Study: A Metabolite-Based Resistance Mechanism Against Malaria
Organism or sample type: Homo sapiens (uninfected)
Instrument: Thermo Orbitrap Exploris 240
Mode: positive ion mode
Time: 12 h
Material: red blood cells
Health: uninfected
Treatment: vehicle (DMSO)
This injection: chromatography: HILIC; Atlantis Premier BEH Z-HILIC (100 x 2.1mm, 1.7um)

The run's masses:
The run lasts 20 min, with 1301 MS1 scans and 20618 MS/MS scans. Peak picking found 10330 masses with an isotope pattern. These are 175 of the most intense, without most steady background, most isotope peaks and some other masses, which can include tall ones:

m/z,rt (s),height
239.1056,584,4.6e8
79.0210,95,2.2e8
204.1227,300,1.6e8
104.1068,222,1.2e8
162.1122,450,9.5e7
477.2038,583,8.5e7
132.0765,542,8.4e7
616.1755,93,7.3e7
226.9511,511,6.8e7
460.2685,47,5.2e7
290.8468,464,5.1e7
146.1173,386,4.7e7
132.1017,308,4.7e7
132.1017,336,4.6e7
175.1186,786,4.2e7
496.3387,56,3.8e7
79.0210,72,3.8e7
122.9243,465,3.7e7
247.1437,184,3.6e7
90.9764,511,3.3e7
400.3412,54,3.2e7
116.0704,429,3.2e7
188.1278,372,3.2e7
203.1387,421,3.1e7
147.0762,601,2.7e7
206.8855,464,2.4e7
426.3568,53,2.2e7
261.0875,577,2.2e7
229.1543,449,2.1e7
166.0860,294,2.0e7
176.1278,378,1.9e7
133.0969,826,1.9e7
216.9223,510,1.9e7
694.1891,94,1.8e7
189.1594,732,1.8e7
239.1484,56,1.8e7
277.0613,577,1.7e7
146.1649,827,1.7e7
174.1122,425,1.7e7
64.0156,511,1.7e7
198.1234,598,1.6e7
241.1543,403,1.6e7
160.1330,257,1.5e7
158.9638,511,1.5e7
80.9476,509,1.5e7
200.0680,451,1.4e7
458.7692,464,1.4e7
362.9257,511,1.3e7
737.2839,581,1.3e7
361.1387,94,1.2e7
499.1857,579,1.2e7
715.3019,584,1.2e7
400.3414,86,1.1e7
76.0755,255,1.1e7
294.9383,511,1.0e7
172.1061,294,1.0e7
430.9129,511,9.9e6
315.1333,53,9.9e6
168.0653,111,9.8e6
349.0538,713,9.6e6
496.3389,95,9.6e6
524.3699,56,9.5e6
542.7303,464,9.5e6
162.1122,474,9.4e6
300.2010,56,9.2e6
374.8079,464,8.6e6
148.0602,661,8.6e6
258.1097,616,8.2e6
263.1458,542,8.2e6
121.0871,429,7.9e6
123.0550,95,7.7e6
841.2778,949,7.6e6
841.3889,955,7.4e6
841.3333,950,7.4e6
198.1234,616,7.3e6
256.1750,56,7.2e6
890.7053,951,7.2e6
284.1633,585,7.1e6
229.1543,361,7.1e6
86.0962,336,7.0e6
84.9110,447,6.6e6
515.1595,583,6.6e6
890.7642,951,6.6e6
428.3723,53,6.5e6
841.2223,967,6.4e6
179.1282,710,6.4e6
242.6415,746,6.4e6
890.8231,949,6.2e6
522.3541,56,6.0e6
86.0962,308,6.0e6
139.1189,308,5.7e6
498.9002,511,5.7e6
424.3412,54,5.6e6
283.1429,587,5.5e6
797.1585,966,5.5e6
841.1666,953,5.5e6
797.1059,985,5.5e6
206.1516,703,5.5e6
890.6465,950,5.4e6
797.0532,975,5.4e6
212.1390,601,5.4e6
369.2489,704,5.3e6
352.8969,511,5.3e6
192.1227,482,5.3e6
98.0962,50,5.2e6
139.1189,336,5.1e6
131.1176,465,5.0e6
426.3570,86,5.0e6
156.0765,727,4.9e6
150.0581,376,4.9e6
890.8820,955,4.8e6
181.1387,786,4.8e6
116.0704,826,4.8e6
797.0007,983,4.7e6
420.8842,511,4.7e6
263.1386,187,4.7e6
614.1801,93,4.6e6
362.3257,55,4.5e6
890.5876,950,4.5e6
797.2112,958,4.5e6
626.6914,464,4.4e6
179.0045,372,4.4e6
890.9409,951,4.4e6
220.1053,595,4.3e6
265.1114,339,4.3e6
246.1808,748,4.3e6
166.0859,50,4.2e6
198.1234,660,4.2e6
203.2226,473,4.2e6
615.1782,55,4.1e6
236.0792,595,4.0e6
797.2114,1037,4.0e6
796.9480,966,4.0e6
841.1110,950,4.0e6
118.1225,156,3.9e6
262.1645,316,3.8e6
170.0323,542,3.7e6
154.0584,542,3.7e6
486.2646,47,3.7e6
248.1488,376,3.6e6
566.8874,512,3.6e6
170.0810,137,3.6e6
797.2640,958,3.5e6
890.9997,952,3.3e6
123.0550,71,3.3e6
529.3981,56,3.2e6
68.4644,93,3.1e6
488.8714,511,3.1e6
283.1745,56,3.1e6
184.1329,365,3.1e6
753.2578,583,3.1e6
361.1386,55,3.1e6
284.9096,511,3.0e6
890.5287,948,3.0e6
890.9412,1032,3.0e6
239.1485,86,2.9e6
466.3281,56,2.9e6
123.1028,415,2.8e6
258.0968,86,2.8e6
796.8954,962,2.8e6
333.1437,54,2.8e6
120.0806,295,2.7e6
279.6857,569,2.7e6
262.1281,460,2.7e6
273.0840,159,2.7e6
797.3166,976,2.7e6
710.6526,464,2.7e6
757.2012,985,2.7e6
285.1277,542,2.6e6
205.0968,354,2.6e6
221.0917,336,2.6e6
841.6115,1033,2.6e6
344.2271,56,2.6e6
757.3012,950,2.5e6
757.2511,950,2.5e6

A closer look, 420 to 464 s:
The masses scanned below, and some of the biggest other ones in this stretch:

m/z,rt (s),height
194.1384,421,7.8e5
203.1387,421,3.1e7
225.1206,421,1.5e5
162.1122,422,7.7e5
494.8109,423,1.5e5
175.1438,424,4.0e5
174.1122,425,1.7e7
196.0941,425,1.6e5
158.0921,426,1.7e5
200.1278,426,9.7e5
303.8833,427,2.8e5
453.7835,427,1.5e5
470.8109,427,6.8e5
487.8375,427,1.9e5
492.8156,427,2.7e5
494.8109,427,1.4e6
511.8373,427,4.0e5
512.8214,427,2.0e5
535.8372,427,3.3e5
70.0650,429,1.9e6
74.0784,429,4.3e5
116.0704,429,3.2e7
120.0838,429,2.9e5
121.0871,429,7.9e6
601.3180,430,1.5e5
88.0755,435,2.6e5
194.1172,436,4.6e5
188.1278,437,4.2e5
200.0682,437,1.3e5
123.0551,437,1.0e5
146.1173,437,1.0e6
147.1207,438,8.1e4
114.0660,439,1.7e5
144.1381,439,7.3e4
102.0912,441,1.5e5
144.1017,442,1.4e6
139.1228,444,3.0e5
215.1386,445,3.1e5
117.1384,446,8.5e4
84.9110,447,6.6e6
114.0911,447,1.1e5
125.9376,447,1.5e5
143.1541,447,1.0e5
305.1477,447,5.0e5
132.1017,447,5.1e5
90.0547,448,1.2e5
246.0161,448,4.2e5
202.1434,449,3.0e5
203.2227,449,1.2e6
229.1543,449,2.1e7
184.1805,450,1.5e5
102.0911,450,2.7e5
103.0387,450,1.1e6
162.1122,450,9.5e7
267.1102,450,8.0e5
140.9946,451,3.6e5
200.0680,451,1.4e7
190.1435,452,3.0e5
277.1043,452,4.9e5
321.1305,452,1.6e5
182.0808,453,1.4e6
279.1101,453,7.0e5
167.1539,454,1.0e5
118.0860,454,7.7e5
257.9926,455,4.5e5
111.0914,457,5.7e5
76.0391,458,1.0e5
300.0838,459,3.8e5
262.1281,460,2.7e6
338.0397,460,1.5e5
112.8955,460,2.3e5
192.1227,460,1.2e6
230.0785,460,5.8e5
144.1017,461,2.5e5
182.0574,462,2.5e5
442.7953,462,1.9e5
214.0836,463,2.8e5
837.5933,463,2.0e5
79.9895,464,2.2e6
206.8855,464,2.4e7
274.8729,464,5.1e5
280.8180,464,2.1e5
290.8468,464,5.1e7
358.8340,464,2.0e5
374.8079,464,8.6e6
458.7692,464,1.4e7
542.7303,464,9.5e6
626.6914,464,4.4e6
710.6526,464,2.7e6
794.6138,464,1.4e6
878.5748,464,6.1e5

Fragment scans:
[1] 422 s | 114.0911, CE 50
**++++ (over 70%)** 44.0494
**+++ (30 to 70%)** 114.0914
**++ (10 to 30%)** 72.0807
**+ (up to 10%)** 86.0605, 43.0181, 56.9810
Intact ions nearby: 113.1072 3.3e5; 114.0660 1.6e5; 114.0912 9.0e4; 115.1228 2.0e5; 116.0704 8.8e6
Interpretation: The ion is C6H12NO+.
Peak formulas, by exact mass:
- 43.0181 C2H3O+
- 44.0494 C2H6N+
- 72.0807 C4H10N+
- 86.0605 C4H8NO+
- 114.0914 precursor

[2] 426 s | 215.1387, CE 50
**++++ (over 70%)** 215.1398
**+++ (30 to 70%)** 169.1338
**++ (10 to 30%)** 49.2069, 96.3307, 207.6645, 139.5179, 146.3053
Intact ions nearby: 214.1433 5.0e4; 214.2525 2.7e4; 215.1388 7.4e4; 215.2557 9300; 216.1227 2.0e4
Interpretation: The ion is C10H19N2O3+. A better scan would help confirm this.

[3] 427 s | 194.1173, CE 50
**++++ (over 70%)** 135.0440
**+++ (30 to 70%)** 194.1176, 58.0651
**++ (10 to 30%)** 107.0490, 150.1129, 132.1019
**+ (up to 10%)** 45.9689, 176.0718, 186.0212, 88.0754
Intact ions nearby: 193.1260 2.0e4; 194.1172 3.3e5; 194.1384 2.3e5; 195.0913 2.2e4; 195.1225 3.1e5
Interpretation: Neutral losses: C3H9N to 135.0440. By mass alone: 107.0490 C7H7O+, 88.0754 C4H10NO+, 58.0651 C3H8N+. Formula: undetermined. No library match.

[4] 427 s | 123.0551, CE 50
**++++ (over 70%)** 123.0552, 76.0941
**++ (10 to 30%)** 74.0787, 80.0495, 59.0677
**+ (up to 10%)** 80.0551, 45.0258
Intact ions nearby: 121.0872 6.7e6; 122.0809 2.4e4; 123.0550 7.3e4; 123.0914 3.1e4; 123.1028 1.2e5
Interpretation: Best ion formula, uncertain: C6H7N2O+. Some main peaks are unassigned, so the spectrum may be mixed. The spectrum may be mixed.

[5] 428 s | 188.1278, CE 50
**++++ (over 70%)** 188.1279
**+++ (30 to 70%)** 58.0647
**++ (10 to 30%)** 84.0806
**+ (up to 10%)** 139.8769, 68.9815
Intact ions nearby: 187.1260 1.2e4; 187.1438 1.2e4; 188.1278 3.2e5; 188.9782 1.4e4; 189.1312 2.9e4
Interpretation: C9H18NO3+; most likely C9H17NO3 as [M+H]+. No structure assigned.
Ranked candidates for C9H17NO3 [M+H]+:
- CNCC(O)C1CC=C(O)C(O)C1 (in silico), p=0.07
- 4-hydroxy-1,2,6-trimethylpiperidine-4-carboxylic acid, CC1CC(O)(C(=O)O)CC(C)N1C, p=0.03
- not listed, p=0.90
Peak formulas, by exact mass:
- 58.0647 C3H8N+
- 84.0806 C5H10N+
- 188.1279 precursor

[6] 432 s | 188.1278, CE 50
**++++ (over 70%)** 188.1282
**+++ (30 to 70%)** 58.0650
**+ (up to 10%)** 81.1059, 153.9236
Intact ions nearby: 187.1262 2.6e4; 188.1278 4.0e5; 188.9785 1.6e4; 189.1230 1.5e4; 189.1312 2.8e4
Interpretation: C9H18NO3+; most likely C9H17NO3 as [M+H]+. No structure assigned.
Peak formulas, by exact mass:
- 58.0650 C3H8N+
- 188.1282 precursor

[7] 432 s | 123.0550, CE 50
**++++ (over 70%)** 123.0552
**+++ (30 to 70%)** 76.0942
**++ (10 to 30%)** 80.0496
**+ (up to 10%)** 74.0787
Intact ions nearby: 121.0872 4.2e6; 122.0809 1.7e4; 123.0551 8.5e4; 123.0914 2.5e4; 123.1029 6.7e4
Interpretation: Best ion formula, uncertain: C6H7N2O+. The spectrum may be mixed.

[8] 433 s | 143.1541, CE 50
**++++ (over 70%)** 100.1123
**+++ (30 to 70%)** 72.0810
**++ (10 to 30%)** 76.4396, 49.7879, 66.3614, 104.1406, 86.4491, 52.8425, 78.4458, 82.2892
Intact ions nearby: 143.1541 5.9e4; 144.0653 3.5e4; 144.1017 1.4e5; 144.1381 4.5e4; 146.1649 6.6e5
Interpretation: C8H19N2+; most likely C8H18N2 as [M+H]+. No structure assigned.
Peak formulas, by exact mass:
- 72.0810 C4H10N+
- 100.1123 C6H14N+

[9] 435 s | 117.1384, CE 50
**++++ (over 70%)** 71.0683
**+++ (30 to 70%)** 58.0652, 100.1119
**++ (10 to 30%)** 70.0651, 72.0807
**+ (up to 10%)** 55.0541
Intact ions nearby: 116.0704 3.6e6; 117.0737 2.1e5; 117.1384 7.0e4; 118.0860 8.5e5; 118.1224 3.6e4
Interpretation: C6H17N2+; most likely C6H16N2 as [M+H]+. No structure assigned. Some main peaks are unassigned, so the spectrum may be mixed. The spectrum may be mixed.

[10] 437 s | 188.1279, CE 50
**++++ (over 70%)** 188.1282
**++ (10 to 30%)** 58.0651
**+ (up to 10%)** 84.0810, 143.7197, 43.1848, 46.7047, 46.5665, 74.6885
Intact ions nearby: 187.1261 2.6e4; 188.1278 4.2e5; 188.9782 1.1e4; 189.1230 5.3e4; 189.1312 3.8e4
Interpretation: C9H18NO3+; most likely C9H17NO3 as [M+H]+. No structure assigned.
Peak formulas, by exact mass:
- 58.0651 C3H8N+
- 84.0810 C5H10N+
- 188.1282 precursor

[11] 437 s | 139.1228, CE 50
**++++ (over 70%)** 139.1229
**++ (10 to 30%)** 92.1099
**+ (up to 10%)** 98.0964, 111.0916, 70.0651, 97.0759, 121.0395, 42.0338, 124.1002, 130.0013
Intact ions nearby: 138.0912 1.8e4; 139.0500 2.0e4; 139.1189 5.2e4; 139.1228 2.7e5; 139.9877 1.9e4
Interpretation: The ion is C8H15N2+.
Peak formulas, by exact mass:
- 42.0338 C2H4N+
- 70.0651 C4H8N+
- 97.0759 C5H9N2+
- 98.0964 C6H12N+
- 111.0916 C6H11N2+
- 139.1229 precursor

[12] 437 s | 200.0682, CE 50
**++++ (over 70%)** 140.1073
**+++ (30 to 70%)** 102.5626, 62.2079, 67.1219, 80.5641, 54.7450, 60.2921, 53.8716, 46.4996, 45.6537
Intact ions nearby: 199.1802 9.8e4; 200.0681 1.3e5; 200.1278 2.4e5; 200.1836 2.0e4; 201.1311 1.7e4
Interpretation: The ion is C7H15KNO3+. Another ion of the same compound would help confirm this. The spectrum may be mixed.

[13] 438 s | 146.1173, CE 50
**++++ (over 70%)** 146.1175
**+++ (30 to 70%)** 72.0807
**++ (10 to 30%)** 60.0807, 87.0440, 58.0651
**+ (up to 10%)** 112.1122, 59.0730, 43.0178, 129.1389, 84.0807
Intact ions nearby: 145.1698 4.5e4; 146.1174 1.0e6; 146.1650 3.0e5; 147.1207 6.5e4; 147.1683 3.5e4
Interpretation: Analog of Valine betaine (CC(C)C(C(=O)[O-])[N+](C)(C)C); mass difference -14.0157, -CH2. 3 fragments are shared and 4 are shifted. That gives C7H15NO2 ([M+H]+). The link is tentative.
Peak formulas, by exact mass:
- 43.0178 C2H3O+
- 58.0651 C3H8N+
- 60.0807 C3H10N+
- 72.0807 C4H10N+
- 87.0440 C4H7O2+
- 146.1175 precursor

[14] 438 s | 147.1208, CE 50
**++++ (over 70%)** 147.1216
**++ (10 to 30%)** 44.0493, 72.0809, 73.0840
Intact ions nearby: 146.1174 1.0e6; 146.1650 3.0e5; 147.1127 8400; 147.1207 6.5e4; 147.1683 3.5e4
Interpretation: The ion is C7H16NO2+. Likely class: Carboxylic acids and derivatives. What was isolated is the M+1 isotope of that ion. The spectrum may be mixed.

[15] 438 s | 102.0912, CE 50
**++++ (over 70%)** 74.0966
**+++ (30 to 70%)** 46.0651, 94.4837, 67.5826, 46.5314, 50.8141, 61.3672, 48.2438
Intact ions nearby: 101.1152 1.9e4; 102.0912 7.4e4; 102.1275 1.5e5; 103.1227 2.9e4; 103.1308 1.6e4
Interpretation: The ion is C5H12NO+. May be an in-source fragment. The spectrum may be mixed.

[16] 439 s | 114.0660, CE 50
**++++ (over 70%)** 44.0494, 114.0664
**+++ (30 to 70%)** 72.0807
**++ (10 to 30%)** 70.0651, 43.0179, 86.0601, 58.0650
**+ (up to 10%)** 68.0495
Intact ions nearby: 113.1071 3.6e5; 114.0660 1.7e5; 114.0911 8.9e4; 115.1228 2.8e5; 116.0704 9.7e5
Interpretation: [M+H]+ of C4H7N3O, probably Creatinine, CN1CC(=O)NC1=N. Likely class: Carboxylic acids and derivatives.
Ranked candidates for C4H7N3O [M+H]+:
- Creatinine, CN1CC(=O)NC1=N, p=0.87
- not listed, p=0.13
Peak formulas, by exact mass:
- 43.0179 C2H3O+
- 44.0494 C2H6N+
- 58.0650 C3H8N+
- 114.0664 precursor

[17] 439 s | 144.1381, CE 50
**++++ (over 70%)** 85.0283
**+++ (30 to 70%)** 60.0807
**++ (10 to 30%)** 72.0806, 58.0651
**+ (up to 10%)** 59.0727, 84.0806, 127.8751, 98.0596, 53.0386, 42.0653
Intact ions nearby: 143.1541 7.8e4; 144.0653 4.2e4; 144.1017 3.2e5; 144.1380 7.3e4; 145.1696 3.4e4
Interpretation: The ion is C8H18NO+. The spectrum may be mixed.

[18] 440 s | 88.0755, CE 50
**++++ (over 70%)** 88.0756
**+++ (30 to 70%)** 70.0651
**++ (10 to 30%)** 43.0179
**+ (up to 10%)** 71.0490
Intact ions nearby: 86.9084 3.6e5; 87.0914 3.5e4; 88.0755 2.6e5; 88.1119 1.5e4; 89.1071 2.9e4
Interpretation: C4H10NO+; most likely C4H9NO as [M+H]+. No structure assigned.
Ranked candidates for C4H9NO [M+H]+:
- 3-aminobutan-2-one, CC(=O)C(C)N, p=0.12
- 4-iminobutan-2-ol, CC(O)CC=N, p=0.03
- not listed, p=0.85
Peak formulas, by exact mass:
- 43.0179 C2H3O+
- 70.0651 C4H8N+
- 71.0490 C4H7O+
- 88.0756 precursor

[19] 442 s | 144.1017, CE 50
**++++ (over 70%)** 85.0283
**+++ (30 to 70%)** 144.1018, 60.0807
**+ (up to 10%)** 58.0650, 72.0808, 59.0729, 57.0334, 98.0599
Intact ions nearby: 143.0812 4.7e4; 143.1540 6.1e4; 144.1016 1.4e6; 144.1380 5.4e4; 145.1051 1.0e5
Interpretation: The ion is C7H14NO2+.
Peak formulas, by exact mass:
- 58.0650 C3H8N+
- 60.0807 C3H10N+
- 72.0808 C4H10N+
- 85.0283 C4H5O2+
- 144.1018 precursor

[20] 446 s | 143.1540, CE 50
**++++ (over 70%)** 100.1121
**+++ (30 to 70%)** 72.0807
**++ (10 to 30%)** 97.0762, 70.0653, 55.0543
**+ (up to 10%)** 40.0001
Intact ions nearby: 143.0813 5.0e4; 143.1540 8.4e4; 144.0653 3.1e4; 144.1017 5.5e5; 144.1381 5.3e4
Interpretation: The ion is C8H19N2+.
Peak formulas, by exact mass:
- 55.0543 C4H7+
- 70.0653 C4H8N+
- 72.0807 C4H10N+
- 100.1121 C6H14N+

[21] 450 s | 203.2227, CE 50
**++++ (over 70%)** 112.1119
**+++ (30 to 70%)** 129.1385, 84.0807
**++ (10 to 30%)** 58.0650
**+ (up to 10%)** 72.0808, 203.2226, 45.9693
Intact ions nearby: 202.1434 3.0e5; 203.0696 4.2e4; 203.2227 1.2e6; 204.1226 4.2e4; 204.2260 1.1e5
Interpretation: Neutral formula C10H26N4 ([M+H]+); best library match Spermine, SMILES NCCCNCCCCNCCCN. No standard was run, so an isomer is possible. Compound class: Organic nitrogen compounds / Organonitrogen compounds.
Peak formulas, by exact mass:
- 58.0650 C3H8N+
- 72.0808 C4H10N+
- 84.0807 C5H10N+
- 129.1385 C7H17N2+
- 203.2226 precursor

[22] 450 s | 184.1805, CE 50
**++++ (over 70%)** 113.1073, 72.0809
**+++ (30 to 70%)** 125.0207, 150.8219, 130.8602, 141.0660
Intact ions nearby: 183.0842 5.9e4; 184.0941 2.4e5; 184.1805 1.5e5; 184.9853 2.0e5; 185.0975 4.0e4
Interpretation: Best ion formula, uncertain: C10H22N3+. The spectrum may be mixed.

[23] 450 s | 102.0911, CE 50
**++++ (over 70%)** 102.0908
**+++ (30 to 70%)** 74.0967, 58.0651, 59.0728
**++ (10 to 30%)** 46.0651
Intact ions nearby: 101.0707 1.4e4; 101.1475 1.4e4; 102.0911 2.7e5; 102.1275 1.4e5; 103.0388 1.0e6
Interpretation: The ion is C5H12NO+. May be an in-source fragment.
Peak formulas, by exact mass:
- 46.0651 C2H8N+
- 58.0651 C3H8N+
- 74.0967 C4H12N+
- 102.0908 precursor

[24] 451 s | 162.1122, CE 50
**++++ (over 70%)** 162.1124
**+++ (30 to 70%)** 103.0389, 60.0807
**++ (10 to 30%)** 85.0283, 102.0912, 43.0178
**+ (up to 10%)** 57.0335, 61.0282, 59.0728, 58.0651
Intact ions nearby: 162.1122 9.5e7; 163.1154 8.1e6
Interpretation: The ion is C7H16NO3+. Likely class: Organonitrogen compounds.
Peak formulas, by exact mass:
- 43.0178 C2H3O+
- 57.0335 C3H5O+
- 60.0807 C3H10N+
- 85.0283 C4H5O2+
- 102.0912 C5H12NO+
- 103.0389 C4H7O3+
- 162.1124 precursor

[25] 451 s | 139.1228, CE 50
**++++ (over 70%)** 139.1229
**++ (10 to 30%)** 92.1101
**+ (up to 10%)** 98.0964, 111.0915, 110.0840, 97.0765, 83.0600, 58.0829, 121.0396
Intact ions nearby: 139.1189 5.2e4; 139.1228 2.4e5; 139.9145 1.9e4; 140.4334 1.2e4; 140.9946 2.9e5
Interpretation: The ion is C8H15N2+.
Peak formulas, by exact mass:
- 83.0600 C4H7N2+
- 97.0765 C5H9N2+
- 98.0964 C6H12N+
- 111.0915 C6H11N2+
- 139.1229 precursor

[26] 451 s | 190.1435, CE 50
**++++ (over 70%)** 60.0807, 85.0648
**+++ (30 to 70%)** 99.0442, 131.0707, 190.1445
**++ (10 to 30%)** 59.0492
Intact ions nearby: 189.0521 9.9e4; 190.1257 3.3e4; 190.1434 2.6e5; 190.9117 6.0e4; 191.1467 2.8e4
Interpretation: The ion is C9H20NO3+.
Peak formulas, by exact mass:
- 59.0492 C3H7O+
- 60.0807 C3H10N+
- 85.0648 C5H9O+
- 99.0442 C5H7O2+
- 131.0707 C6H11O3+
- 190.1445 precursor

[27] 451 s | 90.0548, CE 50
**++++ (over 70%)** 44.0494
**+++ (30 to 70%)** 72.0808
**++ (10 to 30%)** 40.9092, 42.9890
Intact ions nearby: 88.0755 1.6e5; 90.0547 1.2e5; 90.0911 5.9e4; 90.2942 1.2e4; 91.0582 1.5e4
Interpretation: C3H8NO2+; most likely C3H7NO2 as [M+H]+. No structure assigned.
Ranked candidates for C3H7NO2 [M+H]+:
- Sarcosine, CNCC(=O)O, p=0.34
- beta-Alanine, NCCC(=O)O, p=0.03
- not listed, p=0.63
Peak formulas, by exact mass:
- 44.0494 C2H6N+

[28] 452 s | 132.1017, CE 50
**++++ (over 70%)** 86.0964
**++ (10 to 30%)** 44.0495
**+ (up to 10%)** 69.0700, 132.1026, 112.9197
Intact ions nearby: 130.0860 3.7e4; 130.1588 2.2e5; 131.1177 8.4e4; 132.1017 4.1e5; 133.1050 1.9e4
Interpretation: [M+H]+ of C6H13NO2; probably Leucine, CC(C)CC(N)C(=O)O or a near isomer.
Peak formulas, by exact mass:
- 44.0495 C2H6N+
- 69.0700 C5H9+
- 86.0964 C5H12N+
- 132.1026 precursor

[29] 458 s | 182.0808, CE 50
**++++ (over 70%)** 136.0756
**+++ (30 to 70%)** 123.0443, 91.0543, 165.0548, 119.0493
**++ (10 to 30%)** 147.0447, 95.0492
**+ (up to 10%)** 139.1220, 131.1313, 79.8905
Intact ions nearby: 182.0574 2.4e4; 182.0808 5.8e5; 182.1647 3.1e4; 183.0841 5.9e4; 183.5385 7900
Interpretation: [M+H]+ of Tyrosine (C9H11NO3); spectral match. NC(Cc1ccc(O)cc1)C(=O)O. (Organic acids and derivatives / Carboxylic acids and derivatives).
Peak formulas, by exact mass:
- 91.0543 C7H7+
- 95.0492 C6H7O+
- 119.0493 C8H7O+
- 123.0443 C7H7O2+
- 136.0756 C8H10NO+
- 147.0447 C9H7O2+
- 165.0548 C9H9O3+

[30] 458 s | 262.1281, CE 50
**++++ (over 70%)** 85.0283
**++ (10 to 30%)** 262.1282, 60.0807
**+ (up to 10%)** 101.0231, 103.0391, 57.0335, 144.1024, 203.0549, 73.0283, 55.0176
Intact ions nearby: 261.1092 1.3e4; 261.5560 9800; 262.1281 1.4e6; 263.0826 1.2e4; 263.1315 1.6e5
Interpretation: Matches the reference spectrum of CAR 4:1;O2: C11H19NO6, ion [M+H]+. Only the carbons, unsaturation and extra oxygens of the chain are known. (acylcarnitine).
Peak formulas, by exact mass:
- 57.0335 C3H5O+
- 60.0807 C3H10N+
- 73.0283 C3H5O2+
- 85.0283 C4H5O2+
- 101.0231 C4H5O3+
- 103.0391 C4H7O3+
- 144.1024 C7H14NO2+
- 203.0549 C8H11O6+
- 262.1282 precursor

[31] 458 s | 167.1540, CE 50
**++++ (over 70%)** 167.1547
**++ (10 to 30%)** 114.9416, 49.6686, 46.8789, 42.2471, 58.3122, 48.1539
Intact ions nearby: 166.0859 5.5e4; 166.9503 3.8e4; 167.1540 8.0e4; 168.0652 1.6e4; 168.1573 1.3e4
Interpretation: Best ion formula, uncertain: C10H19N2+. Another ion of the same compound would help confirm this. Some main peaks are unassigned, so the spectrum may be mixed.

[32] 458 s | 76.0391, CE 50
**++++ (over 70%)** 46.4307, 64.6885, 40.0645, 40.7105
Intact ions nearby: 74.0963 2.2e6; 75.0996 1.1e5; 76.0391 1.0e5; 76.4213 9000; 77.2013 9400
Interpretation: Best ion formula, uncertain: C2H6NO2+. A better scan would help confirm this. Some main peaks are unassigned, so the spectrum may be mixed.

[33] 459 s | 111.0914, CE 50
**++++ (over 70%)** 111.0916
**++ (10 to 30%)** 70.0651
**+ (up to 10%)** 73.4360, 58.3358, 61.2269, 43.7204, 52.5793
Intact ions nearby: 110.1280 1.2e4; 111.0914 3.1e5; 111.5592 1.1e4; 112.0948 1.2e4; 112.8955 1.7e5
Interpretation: The ion is C6H11N2+. A better scan would help confirm this.
Peak formulas, by exact mass:
- 70.0651 C4H8N+
- 111.0916 precursor

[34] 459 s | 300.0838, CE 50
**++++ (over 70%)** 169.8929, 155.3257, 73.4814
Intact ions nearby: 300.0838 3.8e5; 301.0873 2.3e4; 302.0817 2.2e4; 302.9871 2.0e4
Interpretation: Elutes with scan 30, and the two masses fit one molecule, C11H19NO6, as [M+H]+ there and [M+K]+ here. So this ion is probably C11H19KNO6+.

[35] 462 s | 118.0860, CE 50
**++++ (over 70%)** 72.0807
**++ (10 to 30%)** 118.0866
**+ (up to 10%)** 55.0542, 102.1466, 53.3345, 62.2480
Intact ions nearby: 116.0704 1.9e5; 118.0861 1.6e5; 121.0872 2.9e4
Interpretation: The ion is C5H12NO2+. Likely class: Carboxylic acids and derivatives.
Peak formulas, by exact mass:
- 55.0542 C4H7+
- 72.0807 C4H10N+
- 118.0866 precursor

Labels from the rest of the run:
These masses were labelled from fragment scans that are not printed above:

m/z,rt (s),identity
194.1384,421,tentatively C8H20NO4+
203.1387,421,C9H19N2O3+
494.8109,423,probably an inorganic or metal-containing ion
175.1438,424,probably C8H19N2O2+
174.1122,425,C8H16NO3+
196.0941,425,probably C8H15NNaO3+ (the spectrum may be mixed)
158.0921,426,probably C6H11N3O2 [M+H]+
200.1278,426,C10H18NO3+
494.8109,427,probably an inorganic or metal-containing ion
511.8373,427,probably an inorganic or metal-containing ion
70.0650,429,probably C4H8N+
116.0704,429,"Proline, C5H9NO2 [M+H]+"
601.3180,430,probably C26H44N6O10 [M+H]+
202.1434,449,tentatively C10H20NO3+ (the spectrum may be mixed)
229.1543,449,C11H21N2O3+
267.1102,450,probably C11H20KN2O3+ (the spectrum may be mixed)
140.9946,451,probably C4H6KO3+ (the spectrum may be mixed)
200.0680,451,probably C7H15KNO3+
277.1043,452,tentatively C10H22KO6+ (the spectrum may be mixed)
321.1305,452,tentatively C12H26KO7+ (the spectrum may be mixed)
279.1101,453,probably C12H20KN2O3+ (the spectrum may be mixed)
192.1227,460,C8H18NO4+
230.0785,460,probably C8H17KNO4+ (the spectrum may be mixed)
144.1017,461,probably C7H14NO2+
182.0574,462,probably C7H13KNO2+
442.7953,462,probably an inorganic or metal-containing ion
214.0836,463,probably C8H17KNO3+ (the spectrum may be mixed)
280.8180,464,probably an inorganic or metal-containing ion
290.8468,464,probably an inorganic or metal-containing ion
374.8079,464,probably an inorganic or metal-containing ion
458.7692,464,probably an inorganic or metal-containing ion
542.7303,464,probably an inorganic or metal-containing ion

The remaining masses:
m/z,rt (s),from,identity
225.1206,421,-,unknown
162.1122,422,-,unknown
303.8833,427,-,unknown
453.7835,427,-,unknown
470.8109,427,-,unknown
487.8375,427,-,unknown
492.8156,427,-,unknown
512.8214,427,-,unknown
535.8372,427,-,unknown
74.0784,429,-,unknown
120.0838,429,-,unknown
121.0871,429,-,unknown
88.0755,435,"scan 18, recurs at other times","probably C4H9NO [M+H]+ (perhaps background, or a peak's tail)"
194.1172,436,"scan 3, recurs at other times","unknown (perhaps background, or a peak's tail)"
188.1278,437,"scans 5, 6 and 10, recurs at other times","probably C9H17NO3 [M+H]+ (perhaps background, or a peak's tail)"
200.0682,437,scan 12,probably C7H15KNO3+ (the spectrum may be mixed)
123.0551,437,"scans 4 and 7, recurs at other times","tentatively C6H7N2O+ (the spectrum may be mixed) (perhaps background, or a peak's tail)"
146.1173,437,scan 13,probably C7H15NO2 [M+H]+
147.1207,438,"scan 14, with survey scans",probably an isotope peak of 146.1173
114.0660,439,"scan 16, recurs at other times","likely Creatinine, C4H7N3O [M+H]+ (perhaps background, or a peak's tail)"
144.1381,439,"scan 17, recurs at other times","probably C8H18NO+ (the spectrum may be mixed) (perhaps background, or a peak's tail)"
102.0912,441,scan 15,probably C5H12NO+ (the spectrum may be mixed)
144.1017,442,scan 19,C7H14NO2+
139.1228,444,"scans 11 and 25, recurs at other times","C8H15N2+ (perhaps background, or a peak's tail)"
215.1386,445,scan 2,probably C10H19N2O3+
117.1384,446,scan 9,probably C6H16N2 [M+H]+ (the spectrum may be mixed)
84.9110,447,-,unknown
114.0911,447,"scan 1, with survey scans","probably an isotope peak of 112.0948, and not the ion that its scan alone suggests"
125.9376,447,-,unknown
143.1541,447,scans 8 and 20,probably C8H18N2 [M+H]+
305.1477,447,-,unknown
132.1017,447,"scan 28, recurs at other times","likely Leucine or an isomer, C6H13NO2 [M+H]+ (perhaps background, or a peak's tail)"
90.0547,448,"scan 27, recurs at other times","probably C3H7NO2 [M+H]+ (perhaps background, or a peak's tail)"
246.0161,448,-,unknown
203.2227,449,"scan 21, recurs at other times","putatively Spermine, C10H26N4 [M+H]+ (perhaps background, or a peak's tail)"
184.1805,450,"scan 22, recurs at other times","tentatively C10H22N3+ (the spectrum may be mixed) (perhaps background, or a peak's tail)"
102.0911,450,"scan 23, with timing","C5H12NO+, probably an in-source fragment of the molecule that gives 162.1122 (C7H16NO3+)"
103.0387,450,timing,probably an in-source fragment of the molecule that gives 162.1122 (C7H16NO3+)
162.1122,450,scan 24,C7H16NO3+
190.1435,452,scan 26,C9H20NO3+
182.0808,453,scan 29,"putatively Tyrosine, C9H11NO3 [M+H]+"
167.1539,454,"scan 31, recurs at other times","tentatively C10H19N2+ (the spectrum may be mixed) (perhaps background, or a peak's tail)"
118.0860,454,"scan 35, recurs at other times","C5H12NO2+ (perhaps background, or a peak's tail)"
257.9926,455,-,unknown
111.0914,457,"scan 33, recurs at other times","probably C6H11N2+ (perhaps background, or a peak's tail)"
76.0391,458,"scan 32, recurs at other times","tentatively C2H6NO2+ (the spectrum may be mixed) (perhaps background, or a peak's tail)"
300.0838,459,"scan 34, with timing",probably [M+K]+ of the molecule that gives 262.1281 (putatively CAR 4:1;O2)
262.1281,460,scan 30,"putatively CAR 4:1;O2, C11H19NO6 [M+H]+"
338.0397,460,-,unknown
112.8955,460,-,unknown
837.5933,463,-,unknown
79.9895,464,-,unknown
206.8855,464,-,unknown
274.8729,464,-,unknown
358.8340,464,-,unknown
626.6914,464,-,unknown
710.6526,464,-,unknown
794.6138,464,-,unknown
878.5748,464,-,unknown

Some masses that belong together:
- At 460 s, 2 masses probably come from one molecule, putatively CAR 4:1;O2 (C11H19NO6): 262.1281 [M+H]+ and 300.0838 [M+K]+.